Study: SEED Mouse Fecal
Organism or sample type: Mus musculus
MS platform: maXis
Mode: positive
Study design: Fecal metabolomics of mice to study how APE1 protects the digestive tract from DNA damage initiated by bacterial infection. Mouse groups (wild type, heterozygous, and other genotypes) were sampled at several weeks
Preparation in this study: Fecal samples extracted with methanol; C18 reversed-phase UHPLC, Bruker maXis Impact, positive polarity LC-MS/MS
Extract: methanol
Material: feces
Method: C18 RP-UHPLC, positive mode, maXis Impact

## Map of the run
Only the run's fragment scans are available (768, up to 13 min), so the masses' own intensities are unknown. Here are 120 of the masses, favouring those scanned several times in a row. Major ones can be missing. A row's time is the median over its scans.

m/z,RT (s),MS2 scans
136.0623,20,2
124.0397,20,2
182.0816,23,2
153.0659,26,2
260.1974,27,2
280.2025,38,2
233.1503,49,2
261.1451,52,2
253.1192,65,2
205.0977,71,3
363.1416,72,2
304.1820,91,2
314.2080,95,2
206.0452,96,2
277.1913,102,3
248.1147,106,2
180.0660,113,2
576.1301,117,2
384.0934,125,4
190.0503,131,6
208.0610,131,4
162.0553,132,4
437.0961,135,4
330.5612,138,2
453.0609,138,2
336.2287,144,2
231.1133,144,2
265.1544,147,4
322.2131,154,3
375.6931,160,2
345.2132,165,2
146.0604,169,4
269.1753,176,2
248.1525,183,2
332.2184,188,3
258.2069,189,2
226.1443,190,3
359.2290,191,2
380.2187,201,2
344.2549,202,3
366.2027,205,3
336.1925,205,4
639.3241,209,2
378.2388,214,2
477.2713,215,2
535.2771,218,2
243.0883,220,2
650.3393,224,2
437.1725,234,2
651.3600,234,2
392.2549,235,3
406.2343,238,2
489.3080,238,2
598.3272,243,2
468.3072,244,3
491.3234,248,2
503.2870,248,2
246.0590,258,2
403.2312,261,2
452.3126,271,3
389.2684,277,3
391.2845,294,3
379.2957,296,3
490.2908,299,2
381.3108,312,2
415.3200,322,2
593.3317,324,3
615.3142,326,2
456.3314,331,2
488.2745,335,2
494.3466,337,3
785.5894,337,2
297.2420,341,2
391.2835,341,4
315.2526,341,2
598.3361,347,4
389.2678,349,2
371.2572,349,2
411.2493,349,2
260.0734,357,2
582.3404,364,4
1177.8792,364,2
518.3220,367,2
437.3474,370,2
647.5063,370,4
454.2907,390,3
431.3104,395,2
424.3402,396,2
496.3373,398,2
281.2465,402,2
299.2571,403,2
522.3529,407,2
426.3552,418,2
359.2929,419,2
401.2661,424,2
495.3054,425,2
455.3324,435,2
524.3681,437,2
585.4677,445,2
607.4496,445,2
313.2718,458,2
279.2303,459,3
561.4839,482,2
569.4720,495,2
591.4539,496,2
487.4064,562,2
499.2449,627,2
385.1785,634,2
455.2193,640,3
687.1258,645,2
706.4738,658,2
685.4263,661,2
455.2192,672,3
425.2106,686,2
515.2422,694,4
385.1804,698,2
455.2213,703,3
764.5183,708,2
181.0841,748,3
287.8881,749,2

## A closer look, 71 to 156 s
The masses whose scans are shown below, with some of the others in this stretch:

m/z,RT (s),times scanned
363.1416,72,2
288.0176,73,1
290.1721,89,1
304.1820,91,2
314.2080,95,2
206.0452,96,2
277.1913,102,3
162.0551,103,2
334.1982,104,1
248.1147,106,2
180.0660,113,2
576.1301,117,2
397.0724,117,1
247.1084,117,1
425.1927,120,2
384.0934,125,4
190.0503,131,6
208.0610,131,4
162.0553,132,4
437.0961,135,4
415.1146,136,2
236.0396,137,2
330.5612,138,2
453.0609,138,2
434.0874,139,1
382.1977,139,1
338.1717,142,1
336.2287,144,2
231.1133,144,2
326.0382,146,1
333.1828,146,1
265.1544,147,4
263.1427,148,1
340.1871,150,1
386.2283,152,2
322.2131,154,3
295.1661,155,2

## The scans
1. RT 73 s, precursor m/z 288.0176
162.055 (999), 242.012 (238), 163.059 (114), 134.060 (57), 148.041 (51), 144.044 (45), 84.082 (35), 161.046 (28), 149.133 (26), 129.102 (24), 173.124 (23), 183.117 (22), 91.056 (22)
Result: Ion C10H10NO7S+, likely [M+H]+ of C10H9NO7S; structure open.
Annotated peaks: 242.012 C9H8NO5S+ loss of CH2O2; 162.055 C9H8NO2+; 148.041 C8H6NO2+; 144.044 C9H6NO+; 134.060 C8H8NO+
Possible structures for C10H9NO7S [M+H]+ (probability): O=C(O)CC1C(=O)Nc2ccc(OS(=O)(=O)O)cc21 (in silico), p=0.17; not listed, p=0.83

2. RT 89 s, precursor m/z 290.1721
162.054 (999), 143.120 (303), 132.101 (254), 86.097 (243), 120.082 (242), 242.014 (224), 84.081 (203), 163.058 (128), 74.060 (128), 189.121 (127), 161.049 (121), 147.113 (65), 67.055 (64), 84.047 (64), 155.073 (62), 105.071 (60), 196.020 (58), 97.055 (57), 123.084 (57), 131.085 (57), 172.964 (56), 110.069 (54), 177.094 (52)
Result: Ion C12H24N3O5+, likely [M+H]+ of C12H23N3O5; structure open.
Annotated peaks: 162.054 C9H8NO2+; 147.113 C6H15N2O2+; 132.101 C6H14NO2+; 131.085 C10H11+; 120.082 C8H10N+; 105.071 C8H9+; 86.097 C5H12N+; 84.081 C5H10N+; 74.060 C3H8NO+; 67.055 C5H7+
Possible structures for C12H23N3O5 [M+H]+ (probability): Thr-Gly-Ile, CCC(C)C(NC(=O)CNC(=O)C(N)C(C)O)C(=O)O, p=0.07; Thr-Gly-Leu, CC(C)CC(NC(=O)CNC(=O)C(N)C(C)O)C(=O)O, p=0.06; not listed, p=0.87

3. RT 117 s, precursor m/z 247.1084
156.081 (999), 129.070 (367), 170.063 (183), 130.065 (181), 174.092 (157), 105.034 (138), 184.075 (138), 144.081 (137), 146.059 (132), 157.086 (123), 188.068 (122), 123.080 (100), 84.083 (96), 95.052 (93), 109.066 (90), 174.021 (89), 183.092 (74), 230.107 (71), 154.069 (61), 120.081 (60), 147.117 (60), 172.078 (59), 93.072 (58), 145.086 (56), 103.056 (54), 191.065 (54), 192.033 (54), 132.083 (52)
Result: Ion C13H15N2O3+, likely [M+H]+ of C13H14N2O3; structure open.
Annotated peaks: 184.075 C12H10NO+ loss of CH5NO2; 183.092 C12H11N2+ loss of CH2O2 + H2O; 174.092 C11H12NO+ loss of C2H3NO2; 156.081 C11H10N+ loss of C2H5NO3; 147.117 C11H15+ loss of C2N2O3; 146.059 C9H8NO+; 144.081 C10H10N+; 130.065 C9H8N+; 129.070 C10H9+; 123.080 C8H11O+; 120.081 C8H10N+; 109.066 C7H9O+; 105.034 C7H5O+; 103.056 C8H7+
Possible structures for C13H14N2O3 [M+H]+ (probability): O=C(O)C1Cc2c([nH]c3ccccc23)C(CO)N1, p=0.38; 3-(2-acetyl-1H-indol-3-yl)-2-aminopropanoic acid, CC(=O)c1[nH]c2ccccc2c1CC(N)C(=O)O, p=0.04; 3-(3-acetylindol-3-yl)-2-aminopropanoic acid, CC(=O)C1(CC(N)C(=O)O)C=Nc2ccccc21, p=0.03; not listed, p=0.55

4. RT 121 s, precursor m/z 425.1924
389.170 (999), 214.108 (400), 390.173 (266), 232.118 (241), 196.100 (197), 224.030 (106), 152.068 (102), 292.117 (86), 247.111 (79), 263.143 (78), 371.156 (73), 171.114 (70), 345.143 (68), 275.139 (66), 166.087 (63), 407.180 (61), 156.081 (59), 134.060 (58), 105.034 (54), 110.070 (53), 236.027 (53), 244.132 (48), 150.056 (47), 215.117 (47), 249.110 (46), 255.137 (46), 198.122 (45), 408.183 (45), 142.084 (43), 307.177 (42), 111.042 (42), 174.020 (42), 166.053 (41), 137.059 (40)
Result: Ion C20H29N2O8+, likely [M+H]+ of C20H28N2O8; structure open. Likely class: Carboxylic acids and derivatives.
Annotated peaks: 407.180 C20H27N2O7+ loss of H2O; 389.170 C20H25N2O6+ loss of 2 H2O; 345.143 C18H21N2O5+; 292.117 C15H18NO5+; 275.139 C15H19N2O3+; 263.143 C19H19O+; 255.137 C17H19O2+; 244.132 C15H18NO2+; 232.118 C10H18NO5+; 215.117 C13H15N2O+; 214.108 C10H16NO4+; 171.114 C8H15N2O2+; 166.087 C9H12NO2+; 156.081 C11H10N+; 150.056 C8H8NO2+; 134.060 C8H8NO+; 111.042 C6H7O2+; 105.034 C7H5O+
Possible structures for C20H28N2O8 [M+H]+ (probability): O=C(O)C(Cc1ccccc1)NC(=O)C1CCCN1CC(=O)C(O)C(O)C(O)CO (in silico), p=0.18; O=C(O)C(Cc1ccccc1)NC(=O)C1CCCN1CC1(O)OC(CO)C(O)C1O (in silico), p=0.06; not listed, p=0.76

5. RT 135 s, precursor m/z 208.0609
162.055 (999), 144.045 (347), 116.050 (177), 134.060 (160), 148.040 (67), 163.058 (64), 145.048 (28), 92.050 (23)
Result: Composition C10H10NO4+; not identified further. A better scan would help confirm this.
Annotated peaks: 162.055 C9H8NO2+ loss of CH2O2; 148.040 C8H6NO2+ loss of C2H4O2; 144.045 C9H6NO+ loss of CH2O2 + H2O; 134.060 C8H8NO+ loss of C2H2O3; 116.050 C8H6N+ loss of C2H4O4

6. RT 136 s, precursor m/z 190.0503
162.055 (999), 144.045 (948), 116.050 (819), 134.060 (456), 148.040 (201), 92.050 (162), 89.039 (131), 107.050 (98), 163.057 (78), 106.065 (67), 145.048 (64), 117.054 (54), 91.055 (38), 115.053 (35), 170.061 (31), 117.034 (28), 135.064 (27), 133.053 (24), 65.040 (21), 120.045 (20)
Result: Likely metal adduct ion.

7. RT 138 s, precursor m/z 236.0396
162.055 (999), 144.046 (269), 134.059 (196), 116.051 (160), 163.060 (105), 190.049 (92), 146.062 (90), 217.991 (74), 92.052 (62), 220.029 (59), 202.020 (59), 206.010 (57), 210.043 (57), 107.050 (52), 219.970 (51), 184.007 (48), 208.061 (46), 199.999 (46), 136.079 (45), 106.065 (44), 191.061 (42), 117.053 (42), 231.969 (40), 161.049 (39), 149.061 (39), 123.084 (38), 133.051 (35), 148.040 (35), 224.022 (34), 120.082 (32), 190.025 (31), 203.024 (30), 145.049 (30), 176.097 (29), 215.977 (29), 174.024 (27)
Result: Candidate ion formulas, none certain: C11H10NO3S+, score 0.29. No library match.

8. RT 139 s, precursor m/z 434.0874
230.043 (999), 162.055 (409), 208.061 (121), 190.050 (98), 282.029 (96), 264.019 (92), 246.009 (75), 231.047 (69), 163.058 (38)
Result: Candidate ion formulas, none certain: C15H20N3O10S+, score 0.20. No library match.

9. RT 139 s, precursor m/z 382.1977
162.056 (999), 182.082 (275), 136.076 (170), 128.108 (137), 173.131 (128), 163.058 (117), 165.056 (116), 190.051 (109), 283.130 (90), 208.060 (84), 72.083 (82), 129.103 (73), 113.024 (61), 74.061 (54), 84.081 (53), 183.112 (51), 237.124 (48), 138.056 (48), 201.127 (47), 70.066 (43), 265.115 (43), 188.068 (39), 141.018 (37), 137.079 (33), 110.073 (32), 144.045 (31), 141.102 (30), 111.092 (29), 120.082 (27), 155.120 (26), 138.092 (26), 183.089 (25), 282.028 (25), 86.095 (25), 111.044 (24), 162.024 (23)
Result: Low-mass fragments fit 84.081 C5H10N+, 74.061 C3H8NO+. No formula scored well. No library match.

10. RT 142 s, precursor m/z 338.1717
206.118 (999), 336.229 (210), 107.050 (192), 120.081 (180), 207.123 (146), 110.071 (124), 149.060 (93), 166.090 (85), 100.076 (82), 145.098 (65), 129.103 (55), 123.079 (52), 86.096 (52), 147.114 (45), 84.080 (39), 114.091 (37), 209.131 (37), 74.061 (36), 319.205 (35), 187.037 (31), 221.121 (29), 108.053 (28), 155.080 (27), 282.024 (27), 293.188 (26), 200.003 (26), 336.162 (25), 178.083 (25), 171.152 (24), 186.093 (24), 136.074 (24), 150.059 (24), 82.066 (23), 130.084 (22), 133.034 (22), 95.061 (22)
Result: Ion C16H24N3O5+, likely [M+H]+ of C16H23N3O5; structure open.
Annotated peaks: 206.118 C12H16NO2+; 149.060 C9H9O2+; 147.114 C6H15N2O2+; 145.098 C6H13N2O2+; 129.103 C6H13N2O+; 120.081 C8H10N+; 110.071 C5H8N3+; 107.050 C7H7O+; 100.076 C5H10NO+; 86.096 C5H12N+

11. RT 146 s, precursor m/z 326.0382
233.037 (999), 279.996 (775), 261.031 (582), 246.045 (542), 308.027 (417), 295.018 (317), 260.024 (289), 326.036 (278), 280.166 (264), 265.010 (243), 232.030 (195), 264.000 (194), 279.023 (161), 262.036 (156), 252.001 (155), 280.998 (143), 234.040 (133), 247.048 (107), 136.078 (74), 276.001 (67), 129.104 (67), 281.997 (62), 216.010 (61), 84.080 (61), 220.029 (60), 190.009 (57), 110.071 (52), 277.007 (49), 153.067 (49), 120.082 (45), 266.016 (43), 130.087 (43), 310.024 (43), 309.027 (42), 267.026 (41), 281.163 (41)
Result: [M+H]+ of C11H11N5O3S2, probably Urothion, CSc1c(C(O)CO)sc2nc3nc(N)[nH]c(=O)c3nc12.
Annotated peaks: 326.036 C11H12N5O3S2+ precursor; 308.027 C11H10N5O2S2+ loss of H2O; 281.997 C10H8N3O3S2+ loss of CH4N2; 279.996 C9H6N5O2S2+ loss of C2H6O; 276.001 C10H6N5OS2+; 264.000 C9H6N5OS2+ from *c1sc2nc3nc(N)[nH]c(=O)c3nc2c1SC; 252.001 C8H6N5OS2+ loss of C3H6O2; 246.045 C10H8N5OS+ loss of CH4O2S; 220.029 C8H6N5OS+; 153.067 C7H9N2O2+; 120.082 C8H10N+; 110.071 C5H8N3+
Possible structures for C11H11N5O3S2 [M+H]+ (probability): Urothion, CSc1c(C(O)CO)sc2nc3nc(N)[nH]c(=O)c3nc12, p=0.78; not listed, p=0.22

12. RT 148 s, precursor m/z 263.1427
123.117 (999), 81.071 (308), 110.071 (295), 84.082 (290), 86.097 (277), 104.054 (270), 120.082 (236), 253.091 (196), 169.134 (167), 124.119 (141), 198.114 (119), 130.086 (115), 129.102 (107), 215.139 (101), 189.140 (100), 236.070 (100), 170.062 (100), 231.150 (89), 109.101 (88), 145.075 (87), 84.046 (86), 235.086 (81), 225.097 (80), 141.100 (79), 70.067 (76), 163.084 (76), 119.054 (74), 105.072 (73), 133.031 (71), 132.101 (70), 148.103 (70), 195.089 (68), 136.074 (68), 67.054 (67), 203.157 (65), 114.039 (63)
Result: Tentative composition C11H23N2O3S+. A better scan would help confirm this.
Annotated peaks: 215.139 C10H19N2O3+ loss of CH4S; 198.114 C10H16NO3+; 189.140 C9H21N2S+ loss of C2H2O3; 170.062 C8H12NOS+; 169.134 C9H17N2O+ loss of C2H6O2S; 145.075 C9H9N2+; 136.074 C8H10NO+; 133.031 C5H9O2S+; 132.101 C6H14NO2+; 130.086 C6H12NO2+; 129.102 C6H13N2O+; 123.117 C9H15+; 119.054 C5H11OS+; 114.039 C5H8NS+; 109.101 C8H13+; 105.072 C5H13S+; 104.054 C4H10NS+; 86.097 C5H12N+; 84.082 C5H10N+; 84.046 C4H6NO+; 81.071 C6H9+; 70.067 C4H8N+; 67.054 C5H7+
Possible structures for C11H22N2O3S [M+H]+ (probability): methionylisoleucine, CCC(C)C(NC(=O)C(N)CCSC)C(=O)O, p=0.25; CSCCC(N)C(=O)NC(C(=O)O)C(C)(C)C, p=0.03; not listed, p=0.72

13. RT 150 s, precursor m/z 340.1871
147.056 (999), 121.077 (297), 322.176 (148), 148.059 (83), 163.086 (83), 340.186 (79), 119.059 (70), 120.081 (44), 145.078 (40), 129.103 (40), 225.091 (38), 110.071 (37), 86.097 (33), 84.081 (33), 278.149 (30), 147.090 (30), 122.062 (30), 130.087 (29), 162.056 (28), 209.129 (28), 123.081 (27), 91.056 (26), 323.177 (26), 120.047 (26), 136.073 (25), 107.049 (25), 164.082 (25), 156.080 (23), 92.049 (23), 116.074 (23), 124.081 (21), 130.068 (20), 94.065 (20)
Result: Ion C16H26N3O5+, likely [M+H]+ of C16H25N3O5; structure open. A better scan would help confirm this.
Annotated peaks: 340.186 C16H26N3O5+ precursor; 322.176 C16H24N3O4+ loss of H2O; 163.086 C9H11N2O+; 147.056 C8H7N2O+; 145.078 C9H9N2+; 121.077 C7H9N2+; 120.081 C8H10N+; 119.059 C7H7N2+

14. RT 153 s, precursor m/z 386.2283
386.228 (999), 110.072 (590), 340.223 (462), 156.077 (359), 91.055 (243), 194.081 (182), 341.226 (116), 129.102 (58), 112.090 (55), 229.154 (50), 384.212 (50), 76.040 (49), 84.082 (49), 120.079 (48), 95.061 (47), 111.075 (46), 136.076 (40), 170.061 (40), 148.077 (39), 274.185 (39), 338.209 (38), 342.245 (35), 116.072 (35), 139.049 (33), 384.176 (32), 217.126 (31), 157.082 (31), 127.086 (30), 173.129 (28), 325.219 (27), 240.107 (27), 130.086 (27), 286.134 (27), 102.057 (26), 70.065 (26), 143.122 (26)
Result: Tentative composition C18H32N3O6+.
Annotated peaks: 386.228 C18H32N3O6+ precursor; 340.223 C17H30N3O4+ loss of CH2O2; 338.209 C17H28N3O4+ loss of CH4O2; 229.154 C11H21N2O3+; 194.081 C10H12NO3+; 173.129 C8H17N2O2+; 170.061 C11H8NO+; 156.077 C6H10N3O2+; 148.077 C9H10NO+; 139.049 C6H7N2O2+; 136.076 C8H10NO+; 130.086 C6H12NO2+; 129.102 C6H13N2O+; 127.086 C6H11N2O+; 120.079 C8H10N+; 116.072 C5H10NO2+; 110.072 C5H8N3+; 102.057 C4H8NO2+; 95.061 C5H7N2+; 91.055 C7H7+; 84.082 C5H10N+; 76.040 C2H6NO2+; 70.065 C4H8N+

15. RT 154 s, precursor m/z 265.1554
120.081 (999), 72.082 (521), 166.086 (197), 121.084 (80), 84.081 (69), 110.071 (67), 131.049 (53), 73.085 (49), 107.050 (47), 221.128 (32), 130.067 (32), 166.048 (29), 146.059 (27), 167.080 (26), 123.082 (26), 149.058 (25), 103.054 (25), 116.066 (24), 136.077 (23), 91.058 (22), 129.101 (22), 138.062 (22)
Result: Ion C14H21N2O3+, likely [M+H]+ of C14H20N2O3; structure open.
Annotated peaks: 166.086 C9H12NO2+ loss of C5H9NO; 131.049 C9H7O+; 120.081 C8H10N+; 107.050 C7H7O+; 84.081 C5H10N+; 72.082 C4H10N+
Possible structures for C14H20N2O3 [M+H]+ (probability): Valylphenylalanine, CC(C)C(N)C(=O)NC(Cc1ccccc1)C(=O)O, p=0.10; not listed, p=0.90

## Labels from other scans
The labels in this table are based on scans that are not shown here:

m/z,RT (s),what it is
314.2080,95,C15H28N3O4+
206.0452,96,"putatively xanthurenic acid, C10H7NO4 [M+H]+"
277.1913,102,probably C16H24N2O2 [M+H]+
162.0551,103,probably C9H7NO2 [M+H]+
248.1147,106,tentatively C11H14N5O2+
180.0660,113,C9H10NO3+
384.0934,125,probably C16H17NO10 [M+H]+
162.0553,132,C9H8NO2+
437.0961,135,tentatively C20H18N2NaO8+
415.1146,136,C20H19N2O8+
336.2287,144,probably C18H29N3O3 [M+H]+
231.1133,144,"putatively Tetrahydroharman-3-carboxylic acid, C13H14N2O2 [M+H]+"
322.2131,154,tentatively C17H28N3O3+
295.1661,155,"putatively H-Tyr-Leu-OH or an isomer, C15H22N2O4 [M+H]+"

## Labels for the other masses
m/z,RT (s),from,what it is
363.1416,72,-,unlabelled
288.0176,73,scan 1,probably C10H9NO7S [M+H]+
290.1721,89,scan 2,probably C12H23N3O5 [M+H]+
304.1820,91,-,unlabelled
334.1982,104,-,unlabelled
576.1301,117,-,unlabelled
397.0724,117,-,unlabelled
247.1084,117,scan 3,probably C13H14N2O3 [M+H]+
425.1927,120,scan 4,probably C20H28N2O8 [M+H]+
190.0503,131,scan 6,probably a metal adduct ion
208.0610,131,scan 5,probably C10H10NO4+
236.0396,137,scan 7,unlabelled
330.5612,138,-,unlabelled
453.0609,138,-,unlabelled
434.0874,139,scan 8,unlabelled
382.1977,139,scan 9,unlabelled
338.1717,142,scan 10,probably C16H23N3O5 [M+H]+
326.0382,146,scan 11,"likely Urothion, C11H11N5O3S2 [M+H]+"
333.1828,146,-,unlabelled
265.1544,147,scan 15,probably C14H20N2O3 [M+H]+
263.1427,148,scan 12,tentatively C11H23N2O3S+
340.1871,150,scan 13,probably C16H25N3O5 [M+H]+
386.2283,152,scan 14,tentatively C18H32N3O6+